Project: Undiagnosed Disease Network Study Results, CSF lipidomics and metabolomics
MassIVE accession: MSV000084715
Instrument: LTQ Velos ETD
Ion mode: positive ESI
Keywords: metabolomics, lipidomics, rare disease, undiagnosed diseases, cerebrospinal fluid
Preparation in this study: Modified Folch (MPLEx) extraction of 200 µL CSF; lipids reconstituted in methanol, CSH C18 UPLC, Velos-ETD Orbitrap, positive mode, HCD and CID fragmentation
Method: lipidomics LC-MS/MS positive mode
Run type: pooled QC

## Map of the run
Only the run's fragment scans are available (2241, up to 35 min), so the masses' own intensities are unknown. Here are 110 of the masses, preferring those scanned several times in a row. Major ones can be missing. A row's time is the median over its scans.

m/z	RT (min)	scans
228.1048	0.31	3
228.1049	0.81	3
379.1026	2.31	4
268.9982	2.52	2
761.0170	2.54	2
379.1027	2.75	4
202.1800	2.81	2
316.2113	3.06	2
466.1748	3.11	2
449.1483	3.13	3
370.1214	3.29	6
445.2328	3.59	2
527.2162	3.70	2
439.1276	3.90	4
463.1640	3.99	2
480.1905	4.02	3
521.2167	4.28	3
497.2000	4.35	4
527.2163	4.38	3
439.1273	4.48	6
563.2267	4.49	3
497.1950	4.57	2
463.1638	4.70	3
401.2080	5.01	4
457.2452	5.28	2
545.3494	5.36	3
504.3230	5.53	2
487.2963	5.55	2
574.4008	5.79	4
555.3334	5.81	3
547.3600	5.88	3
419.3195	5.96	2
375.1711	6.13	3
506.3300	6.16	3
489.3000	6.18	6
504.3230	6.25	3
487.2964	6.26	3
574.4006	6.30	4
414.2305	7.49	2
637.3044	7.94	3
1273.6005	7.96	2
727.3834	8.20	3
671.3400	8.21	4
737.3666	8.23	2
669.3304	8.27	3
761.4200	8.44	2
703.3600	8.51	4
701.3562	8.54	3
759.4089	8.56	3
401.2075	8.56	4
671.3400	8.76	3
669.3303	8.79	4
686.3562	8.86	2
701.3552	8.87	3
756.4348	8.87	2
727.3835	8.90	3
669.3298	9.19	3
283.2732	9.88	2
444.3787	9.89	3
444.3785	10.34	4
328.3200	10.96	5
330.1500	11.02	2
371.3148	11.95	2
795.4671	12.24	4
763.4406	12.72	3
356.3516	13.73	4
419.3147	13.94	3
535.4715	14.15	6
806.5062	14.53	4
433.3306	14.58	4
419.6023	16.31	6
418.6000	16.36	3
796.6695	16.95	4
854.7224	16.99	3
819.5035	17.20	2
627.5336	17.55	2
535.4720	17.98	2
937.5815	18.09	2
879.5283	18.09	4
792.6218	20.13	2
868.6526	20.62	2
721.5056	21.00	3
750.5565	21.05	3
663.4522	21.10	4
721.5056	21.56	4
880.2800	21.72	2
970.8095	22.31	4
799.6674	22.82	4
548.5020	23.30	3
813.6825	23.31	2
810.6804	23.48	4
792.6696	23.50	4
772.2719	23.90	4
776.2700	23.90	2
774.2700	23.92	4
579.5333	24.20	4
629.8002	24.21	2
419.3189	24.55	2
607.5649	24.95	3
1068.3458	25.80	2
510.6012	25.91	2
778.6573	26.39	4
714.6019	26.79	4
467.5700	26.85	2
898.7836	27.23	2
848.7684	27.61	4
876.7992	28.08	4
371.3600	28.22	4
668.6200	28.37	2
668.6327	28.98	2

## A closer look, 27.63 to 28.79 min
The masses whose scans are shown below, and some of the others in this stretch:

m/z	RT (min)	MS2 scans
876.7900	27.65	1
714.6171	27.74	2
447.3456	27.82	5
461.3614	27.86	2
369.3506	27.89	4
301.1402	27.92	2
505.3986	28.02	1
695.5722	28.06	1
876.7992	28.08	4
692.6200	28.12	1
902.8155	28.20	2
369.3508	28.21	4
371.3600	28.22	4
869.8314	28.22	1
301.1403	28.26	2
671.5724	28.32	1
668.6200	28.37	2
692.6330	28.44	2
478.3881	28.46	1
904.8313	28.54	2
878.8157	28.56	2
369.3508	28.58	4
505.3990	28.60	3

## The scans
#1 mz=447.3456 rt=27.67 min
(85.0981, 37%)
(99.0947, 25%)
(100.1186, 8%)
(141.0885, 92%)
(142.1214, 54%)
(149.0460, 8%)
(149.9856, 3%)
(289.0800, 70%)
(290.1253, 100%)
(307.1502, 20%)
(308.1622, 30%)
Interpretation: Ion formula probably C28H47O4+. A better scan would help confirm this. Much of the strong signal is not assigned to this ion.

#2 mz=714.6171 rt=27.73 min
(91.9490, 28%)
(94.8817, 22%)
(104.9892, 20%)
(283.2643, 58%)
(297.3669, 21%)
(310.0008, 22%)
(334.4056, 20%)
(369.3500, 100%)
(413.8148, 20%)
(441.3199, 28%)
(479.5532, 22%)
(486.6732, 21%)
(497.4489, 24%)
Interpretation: cholesteryl ester; CE 22:6; C49H76O2; [M+NH4]+. The chain is known only by its carbons and double bonds.

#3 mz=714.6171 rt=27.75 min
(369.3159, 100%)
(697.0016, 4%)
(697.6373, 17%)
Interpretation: A weak lead: CE 22:6, C49H76O2, [M+NH4]+.
Peaks:
- 369.3159 C26H41O+

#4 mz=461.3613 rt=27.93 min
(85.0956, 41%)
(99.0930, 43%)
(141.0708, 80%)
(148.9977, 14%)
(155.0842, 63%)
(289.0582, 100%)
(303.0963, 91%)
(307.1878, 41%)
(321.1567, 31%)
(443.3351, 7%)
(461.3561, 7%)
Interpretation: Ion formula probably C29H49O4+. This ion alone may not settle the call. Much of the strong signal is not assigned to this ion.

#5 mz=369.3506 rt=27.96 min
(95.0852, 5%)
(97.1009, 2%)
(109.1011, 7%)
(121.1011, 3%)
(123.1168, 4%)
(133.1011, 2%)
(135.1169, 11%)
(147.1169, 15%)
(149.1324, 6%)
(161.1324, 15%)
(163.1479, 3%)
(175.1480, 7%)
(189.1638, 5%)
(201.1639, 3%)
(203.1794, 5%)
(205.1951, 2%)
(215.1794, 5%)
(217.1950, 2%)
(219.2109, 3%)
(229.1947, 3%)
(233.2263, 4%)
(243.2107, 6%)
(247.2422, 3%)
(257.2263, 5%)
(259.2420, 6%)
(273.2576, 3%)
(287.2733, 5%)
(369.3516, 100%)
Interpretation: Composition C27H45+; not identified further. Likely class: Steroids and steroid derivatives.
Peaks:
- 95.0852 C7H11+
- 97.1009 C7H13+
- 109.1011 C8H13+
- 121.1011 C9H13+
- 123.1168 C9H15+
- 133.1011 C10H13+
- 135.1169 C10H15+
- 147.1169 C11H15+
- 149.1324 C11H17+
- 161.1324 C12H17+
- 163.1479 C12H19+
- 175.1480 C13H19+
- 189.1638 C14H21+
- 201.1639 C15H21+
- 203.1794 C15H23+
- 205.1951 C15H25+
- 215.1794 C16H23+
- 217.1950 C16H25+
- 219.2109 C16H27+
- 229.1947 C17H25+
- 233.2263 C17H29+
- 243.2107 C18H27+
- 247.2422 C18H31+
- 257.2263 C19H29+
- 259.2420 C19H31+
- 273.2576 C20H33+ (C7H12 lost)
- 287.2733 C21H35+ (C6H10 lost)
- 369.3516 C27H45+ (precursor)

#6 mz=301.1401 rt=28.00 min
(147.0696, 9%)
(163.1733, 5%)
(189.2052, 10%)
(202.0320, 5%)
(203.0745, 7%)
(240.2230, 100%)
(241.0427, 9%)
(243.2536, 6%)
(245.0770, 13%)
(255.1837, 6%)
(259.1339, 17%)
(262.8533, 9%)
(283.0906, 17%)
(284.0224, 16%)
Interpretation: Composition C16H22NaO4+; not identified further. This ion alone may not settle the call.

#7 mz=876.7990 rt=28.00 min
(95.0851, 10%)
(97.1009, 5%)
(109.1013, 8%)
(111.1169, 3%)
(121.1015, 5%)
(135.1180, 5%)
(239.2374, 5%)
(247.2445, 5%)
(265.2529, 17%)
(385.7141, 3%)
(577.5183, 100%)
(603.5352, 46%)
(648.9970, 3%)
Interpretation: Level 3: TG 52:2 | C55H102O6 | [M+NH4]+.
Peaks:
- 95.0851 C7H11+
- 97.1009 C7H13+
- 109.1013 C8H13+
- 121.1015 C9H13+
- 239.2374 C16H31O+
- 265.2529 C18H33O+
- 577.5183 C37H69O4+
- 603.5352 C39H71O4+

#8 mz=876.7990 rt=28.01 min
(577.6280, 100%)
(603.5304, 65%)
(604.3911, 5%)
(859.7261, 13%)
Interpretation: Likely formula C55H102O6 ([M+NH4]+, ion C55H106NO6+).
Peaks:
- 577.6280 C40H81O+

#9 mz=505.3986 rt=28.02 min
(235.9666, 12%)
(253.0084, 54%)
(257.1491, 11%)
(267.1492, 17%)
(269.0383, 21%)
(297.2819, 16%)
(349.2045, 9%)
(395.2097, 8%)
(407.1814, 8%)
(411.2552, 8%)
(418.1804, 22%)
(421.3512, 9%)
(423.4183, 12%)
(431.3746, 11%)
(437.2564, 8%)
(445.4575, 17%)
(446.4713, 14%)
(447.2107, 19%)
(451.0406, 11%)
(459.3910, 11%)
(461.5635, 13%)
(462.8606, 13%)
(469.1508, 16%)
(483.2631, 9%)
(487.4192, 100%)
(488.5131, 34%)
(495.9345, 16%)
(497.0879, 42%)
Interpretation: Ion formula probably C30H53N2O4+. A better scan would help confirm this.

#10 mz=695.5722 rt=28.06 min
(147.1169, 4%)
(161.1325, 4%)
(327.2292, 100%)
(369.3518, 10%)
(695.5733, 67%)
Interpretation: Probably CE 20:4, C47H76O2, as [M+Na]+.
Peaks:
- 161.1325 C12H17+
- 327.2292 C20H32NaO2+
- 369.3518 C27H45+
- 695.5733 C47H76NaO2+ (precursor)

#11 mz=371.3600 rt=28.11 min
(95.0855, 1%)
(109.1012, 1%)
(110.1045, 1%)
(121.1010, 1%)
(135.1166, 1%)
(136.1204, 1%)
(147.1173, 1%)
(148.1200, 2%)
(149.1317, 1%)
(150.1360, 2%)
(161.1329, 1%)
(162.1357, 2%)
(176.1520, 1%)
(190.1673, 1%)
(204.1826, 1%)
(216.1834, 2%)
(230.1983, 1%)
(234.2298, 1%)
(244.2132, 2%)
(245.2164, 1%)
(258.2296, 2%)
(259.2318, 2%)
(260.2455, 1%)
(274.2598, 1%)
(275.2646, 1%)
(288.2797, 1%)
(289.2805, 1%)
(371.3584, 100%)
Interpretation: By mass alone: 161.1329 C12H17+, 135.1166 C10H15+, 121.1010 C9H13+, 109.1012 C8H13+, 95.0855 C7H11+.

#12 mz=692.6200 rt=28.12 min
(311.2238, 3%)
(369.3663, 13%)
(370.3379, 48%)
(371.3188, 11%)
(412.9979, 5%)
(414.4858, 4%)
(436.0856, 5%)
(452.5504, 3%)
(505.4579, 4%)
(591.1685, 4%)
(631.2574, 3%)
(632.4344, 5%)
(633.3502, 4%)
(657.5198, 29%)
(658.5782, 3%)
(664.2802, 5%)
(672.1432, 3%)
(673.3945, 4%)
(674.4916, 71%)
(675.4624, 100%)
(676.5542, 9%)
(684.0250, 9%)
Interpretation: Ion formula probably C43H82NO5+. A better scan would help confirm this. Much of the strong signal is not assigned to this ion.

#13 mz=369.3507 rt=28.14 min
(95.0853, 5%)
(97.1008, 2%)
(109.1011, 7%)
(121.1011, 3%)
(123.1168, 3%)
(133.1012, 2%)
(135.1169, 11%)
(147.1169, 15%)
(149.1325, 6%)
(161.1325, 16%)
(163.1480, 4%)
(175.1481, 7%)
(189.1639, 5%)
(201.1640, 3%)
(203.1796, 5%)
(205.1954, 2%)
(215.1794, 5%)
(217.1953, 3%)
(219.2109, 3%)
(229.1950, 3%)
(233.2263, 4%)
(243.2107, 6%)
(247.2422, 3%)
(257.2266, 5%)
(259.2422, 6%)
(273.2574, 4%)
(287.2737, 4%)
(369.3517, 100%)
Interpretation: Composition C27H45+; not identified further.
Peaks:
- 95.0853 C7H11+
- 97.1008 C7H13+
- 109.1011 C8H13+
- 121.1011 C9H13+
- 123.1168 C9H15+
- 133.1012 C10H13+
- 135.1169 C10H15+
- 147.1169 C11H15+
- 149.1325 C11H17+
- 161.1325 C12H17+
- 163.1480 C12H19+
- 175.1481 C13H19+
- 189.1639 C14H21+
- 201.1640 C15H21+
- 203.1796 C15H23+
- 205.1954 C15H25+
- 215.1794 C16H23+
- 217.1953 C16H25+
- 219.2109 C16H27+
- 229.1950 C17H25+
- 233.2263 C17H29+
- 243.2107 C18H27+
- 247.2422 C18H31+
- 257.2266 C19H29+
- 259.2422 C19H31+
- 273.2574 C20H33+ (C7H12 lost)
- 287.2737 C21H35+ (C6H10 lost)
- 369.3517 C27H45+ (precursor)

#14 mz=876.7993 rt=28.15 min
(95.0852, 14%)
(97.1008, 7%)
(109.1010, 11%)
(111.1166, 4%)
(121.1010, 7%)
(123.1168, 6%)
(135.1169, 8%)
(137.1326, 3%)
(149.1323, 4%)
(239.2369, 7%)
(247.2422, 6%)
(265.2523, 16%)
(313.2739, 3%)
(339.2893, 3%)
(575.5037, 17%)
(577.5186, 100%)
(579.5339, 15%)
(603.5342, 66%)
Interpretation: Lipid: TG 52:2 (C55H102O6, [M+NH4]+). Sum composition; the individual chains are not resolved.
Peaks:
- 95.0852 C7H11+
- 97.1008 C7H13+
- 109.1010 C8H13+
- 121.1010 C9H13+
- 123.1168 C9H15+
- 135.1169 C10H15+
- 149.1323 C11H17+
- 239.2369 C16H31O+
- 247.2422 C18H31+
- 265.2523 C18H33O+
- 575.5037 C37H67O4+
- 577.5186 C37H69O4+
- 579.5339 C37H71O4+
- 603.5342 C39H71O4+

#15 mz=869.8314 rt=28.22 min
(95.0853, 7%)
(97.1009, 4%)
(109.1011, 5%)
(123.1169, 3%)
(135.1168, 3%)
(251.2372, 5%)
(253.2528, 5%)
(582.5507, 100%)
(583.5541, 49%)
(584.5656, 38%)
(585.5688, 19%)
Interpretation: By mass alone: 109.1011 C8H13+, 95.0853 C7H11+.

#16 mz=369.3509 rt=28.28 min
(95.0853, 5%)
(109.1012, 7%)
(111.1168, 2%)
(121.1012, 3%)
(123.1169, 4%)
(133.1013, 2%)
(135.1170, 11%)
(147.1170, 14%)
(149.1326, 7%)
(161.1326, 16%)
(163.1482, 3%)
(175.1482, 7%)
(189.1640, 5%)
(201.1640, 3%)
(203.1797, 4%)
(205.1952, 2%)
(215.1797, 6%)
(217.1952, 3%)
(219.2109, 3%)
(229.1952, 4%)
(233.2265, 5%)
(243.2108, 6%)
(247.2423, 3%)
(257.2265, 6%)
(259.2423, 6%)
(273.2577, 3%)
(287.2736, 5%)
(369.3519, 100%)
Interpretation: Composition C27H45+; not identified further.
Peaks:
- 95.0853 C7H11+
- 109.1012 C8H13+
- 111.1168 C8H15+
- 121.1012 C9H13+
- 123.1169 C9H15+
- 133.1013 C10H13+
- 135.1170 C10H15+
- 147.1170 C11H15+
- 149.1326 C11H17+
- 161.1326 C12H17+
- 163.1482 C12H19+
- 175.1482 C13H19+
- 189.1640 C14H21+
- 201.1640 C15H21+
- 203.1797 C15H23+
- 205.1952 C15H25+
- 215.1797 C16H23+
- 217.1952 C16H25+
- 219.2109 C16H27+
- 229.1952 C17H25+
- 233.2265 C17H29+
- 243.2108 C18H27+
- 247.2423 C18H31+
- 257.2265 C19H29+
- 259.2423 C19H31+
- 273.2577 C20H33+ (C7H12 lost)
- 287.2736 C21H35+ (C6H10 lost)
- 369.3519 C27H45+ (precursor)

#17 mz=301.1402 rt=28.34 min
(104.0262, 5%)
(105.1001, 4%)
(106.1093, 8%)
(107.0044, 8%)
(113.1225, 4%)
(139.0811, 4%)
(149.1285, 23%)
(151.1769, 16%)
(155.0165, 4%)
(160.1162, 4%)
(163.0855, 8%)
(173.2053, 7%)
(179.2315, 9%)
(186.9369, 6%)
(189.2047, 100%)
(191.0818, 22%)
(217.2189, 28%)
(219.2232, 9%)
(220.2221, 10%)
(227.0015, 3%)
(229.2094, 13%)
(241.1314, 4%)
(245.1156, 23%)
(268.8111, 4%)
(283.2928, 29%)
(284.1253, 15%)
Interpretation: Ion formula probably C16H22NaO4+. This ion alone may not settle the call.

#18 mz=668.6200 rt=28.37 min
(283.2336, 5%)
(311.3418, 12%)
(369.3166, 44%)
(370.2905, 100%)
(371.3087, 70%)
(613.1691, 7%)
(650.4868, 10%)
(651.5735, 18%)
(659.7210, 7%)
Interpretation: Ion formula probably C41H82NO5+. A better scan would help confirm this. Much of the strong signal is not assigned to this ion.

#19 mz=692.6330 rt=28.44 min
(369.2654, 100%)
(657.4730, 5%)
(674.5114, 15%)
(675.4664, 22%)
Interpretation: Ion formula probably C47H82NO2+. A better scan would help confirm this.
Peaks:
- 369.2654 C24H35NO2+•

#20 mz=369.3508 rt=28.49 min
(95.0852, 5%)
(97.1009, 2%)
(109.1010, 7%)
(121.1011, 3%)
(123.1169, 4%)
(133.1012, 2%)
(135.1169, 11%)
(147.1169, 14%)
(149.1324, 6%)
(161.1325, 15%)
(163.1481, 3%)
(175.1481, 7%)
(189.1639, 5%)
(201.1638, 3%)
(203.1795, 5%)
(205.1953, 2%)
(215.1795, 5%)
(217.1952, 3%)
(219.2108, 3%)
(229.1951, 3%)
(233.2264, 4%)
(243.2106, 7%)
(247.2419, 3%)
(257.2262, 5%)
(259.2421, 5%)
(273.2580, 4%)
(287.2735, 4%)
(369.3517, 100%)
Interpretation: Composition C27H45+; not identified further.
Peaks:
- 95.0852 C7H11+
- 97.1009 C7H13+
- 109.1010 C8H13+
- 121.1011 C9H13+
- 123.1169 C9H15+
- 133.1012 C10H13+
- 135.1169 C10H15+
- 147.1169 C11H15+
- 149.1324 C11H17+
- 161.1325 C12H17+
- 163.1481 C12H19+
- 175.1481 C13H19+
- 189.1639 C14H21+
- 201.1638 C15H21+
- 203.1795 C15H23+
- 205.1953 C15H25+
- 215.1795 C16H23+
- 217.1952 C16H25+
- 219.2108 C16H27+
- 229.1951 C17H25+
- 233.2264 C17H29+
- 243.2106 C18H27+
- 247.2419 C18H31+
- 257.2262 C19H29+
- 259.2421 C19H31+
- 273.2580 C20H33+ (C7H12 lost)
- 287.2735 C21H35+ (C6H10 lost)
- 369.3517 C27H45+ (precursor)

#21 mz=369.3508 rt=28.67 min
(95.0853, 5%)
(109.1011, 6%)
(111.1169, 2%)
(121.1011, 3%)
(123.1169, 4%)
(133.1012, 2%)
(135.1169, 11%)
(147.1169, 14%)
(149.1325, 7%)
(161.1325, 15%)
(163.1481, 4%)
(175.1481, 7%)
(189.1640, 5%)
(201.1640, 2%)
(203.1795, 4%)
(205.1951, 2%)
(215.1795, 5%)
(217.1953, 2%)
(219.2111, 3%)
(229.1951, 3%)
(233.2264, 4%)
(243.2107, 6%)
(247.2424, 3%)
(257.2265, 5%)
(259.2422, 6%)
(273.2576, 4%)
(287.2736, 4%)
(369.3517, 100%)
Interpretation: Composition C27H45+; not identified further.
Peaks:
- 95.0853 C7H11+
- 109.1011 C8H13+
- 111.1169 C8H15+
- 121.1011 C9H13+
- 123.1169 C9H15+
- 133.1012 C10H13+
- 135.1169 C10H15+
- 147.1169 C11H15+
- 149.1325 C11H17+
- 161.1325 C12H17+
- 163.1481 C12H19+
- 175.1481 C13H19+
- 189.1640 C14H21+
- 201.1640 C15H21+
- 203.1795 C15H23+
- 205.1951 C15H25+
- 215.1795 C16H23+
- 217.1953 C16H25+
- 219.2111 C16H27+
- 229.1951 C17H25+
- 233.2264 C17H29+
- 243.2107 C18H27+
- 247.2424 C18H31+
- 257.2265 C19H29+
- 259.2422 C19H31+
- 273.2576 C20H33+ (C7H12 lost)
- 287.2736 C21H35+ (C6H10 lost)
- 369.3517 C27H45+ (precursor)

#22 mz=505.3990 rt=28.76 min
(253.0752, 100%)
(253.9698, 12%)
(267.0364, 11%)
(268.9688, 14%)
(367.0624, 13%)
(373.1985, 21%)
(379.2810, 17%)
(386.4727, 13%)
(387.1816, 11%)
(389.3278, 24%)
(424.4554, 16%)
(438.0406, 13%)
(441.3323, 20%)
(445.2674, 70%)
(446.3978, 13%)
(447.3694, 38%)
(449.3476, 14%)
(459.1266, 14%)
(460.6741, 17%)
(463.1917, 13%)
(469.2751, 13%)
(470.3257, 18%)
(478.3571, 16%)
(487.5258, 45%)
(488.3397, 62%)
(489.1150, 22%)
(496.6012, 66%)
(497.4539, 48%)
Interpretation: Ion formula probably C30H53N2O4+. A better scan would help confirm this.

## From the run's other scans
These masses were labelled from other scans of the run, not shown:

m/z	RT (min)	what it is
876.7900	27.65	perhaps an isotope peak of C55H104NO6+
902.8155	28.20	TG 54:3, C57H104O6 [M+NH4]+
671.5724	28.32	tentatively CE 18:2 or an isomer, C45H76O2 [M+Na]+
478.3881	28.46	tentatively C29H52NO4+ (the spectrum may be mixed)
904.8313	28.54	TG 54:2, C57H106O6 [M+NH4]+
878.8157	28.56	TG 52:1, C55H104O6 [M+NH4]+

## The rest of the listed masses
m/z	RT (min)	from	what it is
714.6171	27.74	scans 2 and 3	CE 22:6, C49H76O2 [M+NH4]+
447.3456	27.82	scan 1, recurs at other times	tentatively C28H47O4+ (the spectrum may be mixed) (perhaps background, or a peak's tail)
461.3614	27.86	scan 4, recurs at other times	tentatively C29H49O4+ (the spectrum may be mixed) (perhaps background, or a peak's tail)
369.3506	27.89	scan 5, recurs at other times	C27H45+ (perhaps background, or a peak's tail)
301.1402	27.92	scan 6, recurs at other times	probably C16H22NaO4+ (perhaps background, or a peak's tail)
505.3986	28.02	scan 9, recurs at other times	tentatively C30H53N2O4+ (perhaps background, or a peak's tail)
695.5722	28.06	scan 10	likely CE 20:4, C47H76O2 [M+Na]+
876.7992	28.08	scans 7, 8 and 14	TG 52:2, C55H102O6 [M+NH4]+
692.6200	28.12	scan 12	tentatively C43H82NO5+ (the spectrum may be mixed)
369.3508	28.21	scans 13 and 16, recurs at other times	C27H45+ (perhaps background, or a peak's tail)
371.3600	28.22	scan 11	no label
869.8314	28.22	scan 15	no label
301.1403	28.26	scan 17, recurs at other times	tentatively C16H22NaO4+ (perhaps background, or a peak's tail)
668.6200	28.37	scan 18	tentatively C41H82NO5+ (the spectrum may be mixed)
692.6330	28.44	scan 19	tentatively C47H82NO2+
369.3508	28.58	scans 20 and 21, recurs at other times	C27H45+ (perhaps background, or a peak's tail)
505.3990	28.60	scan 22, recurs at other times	tentatively C30H53N2O4+ (perhaps background, or a peak's tail)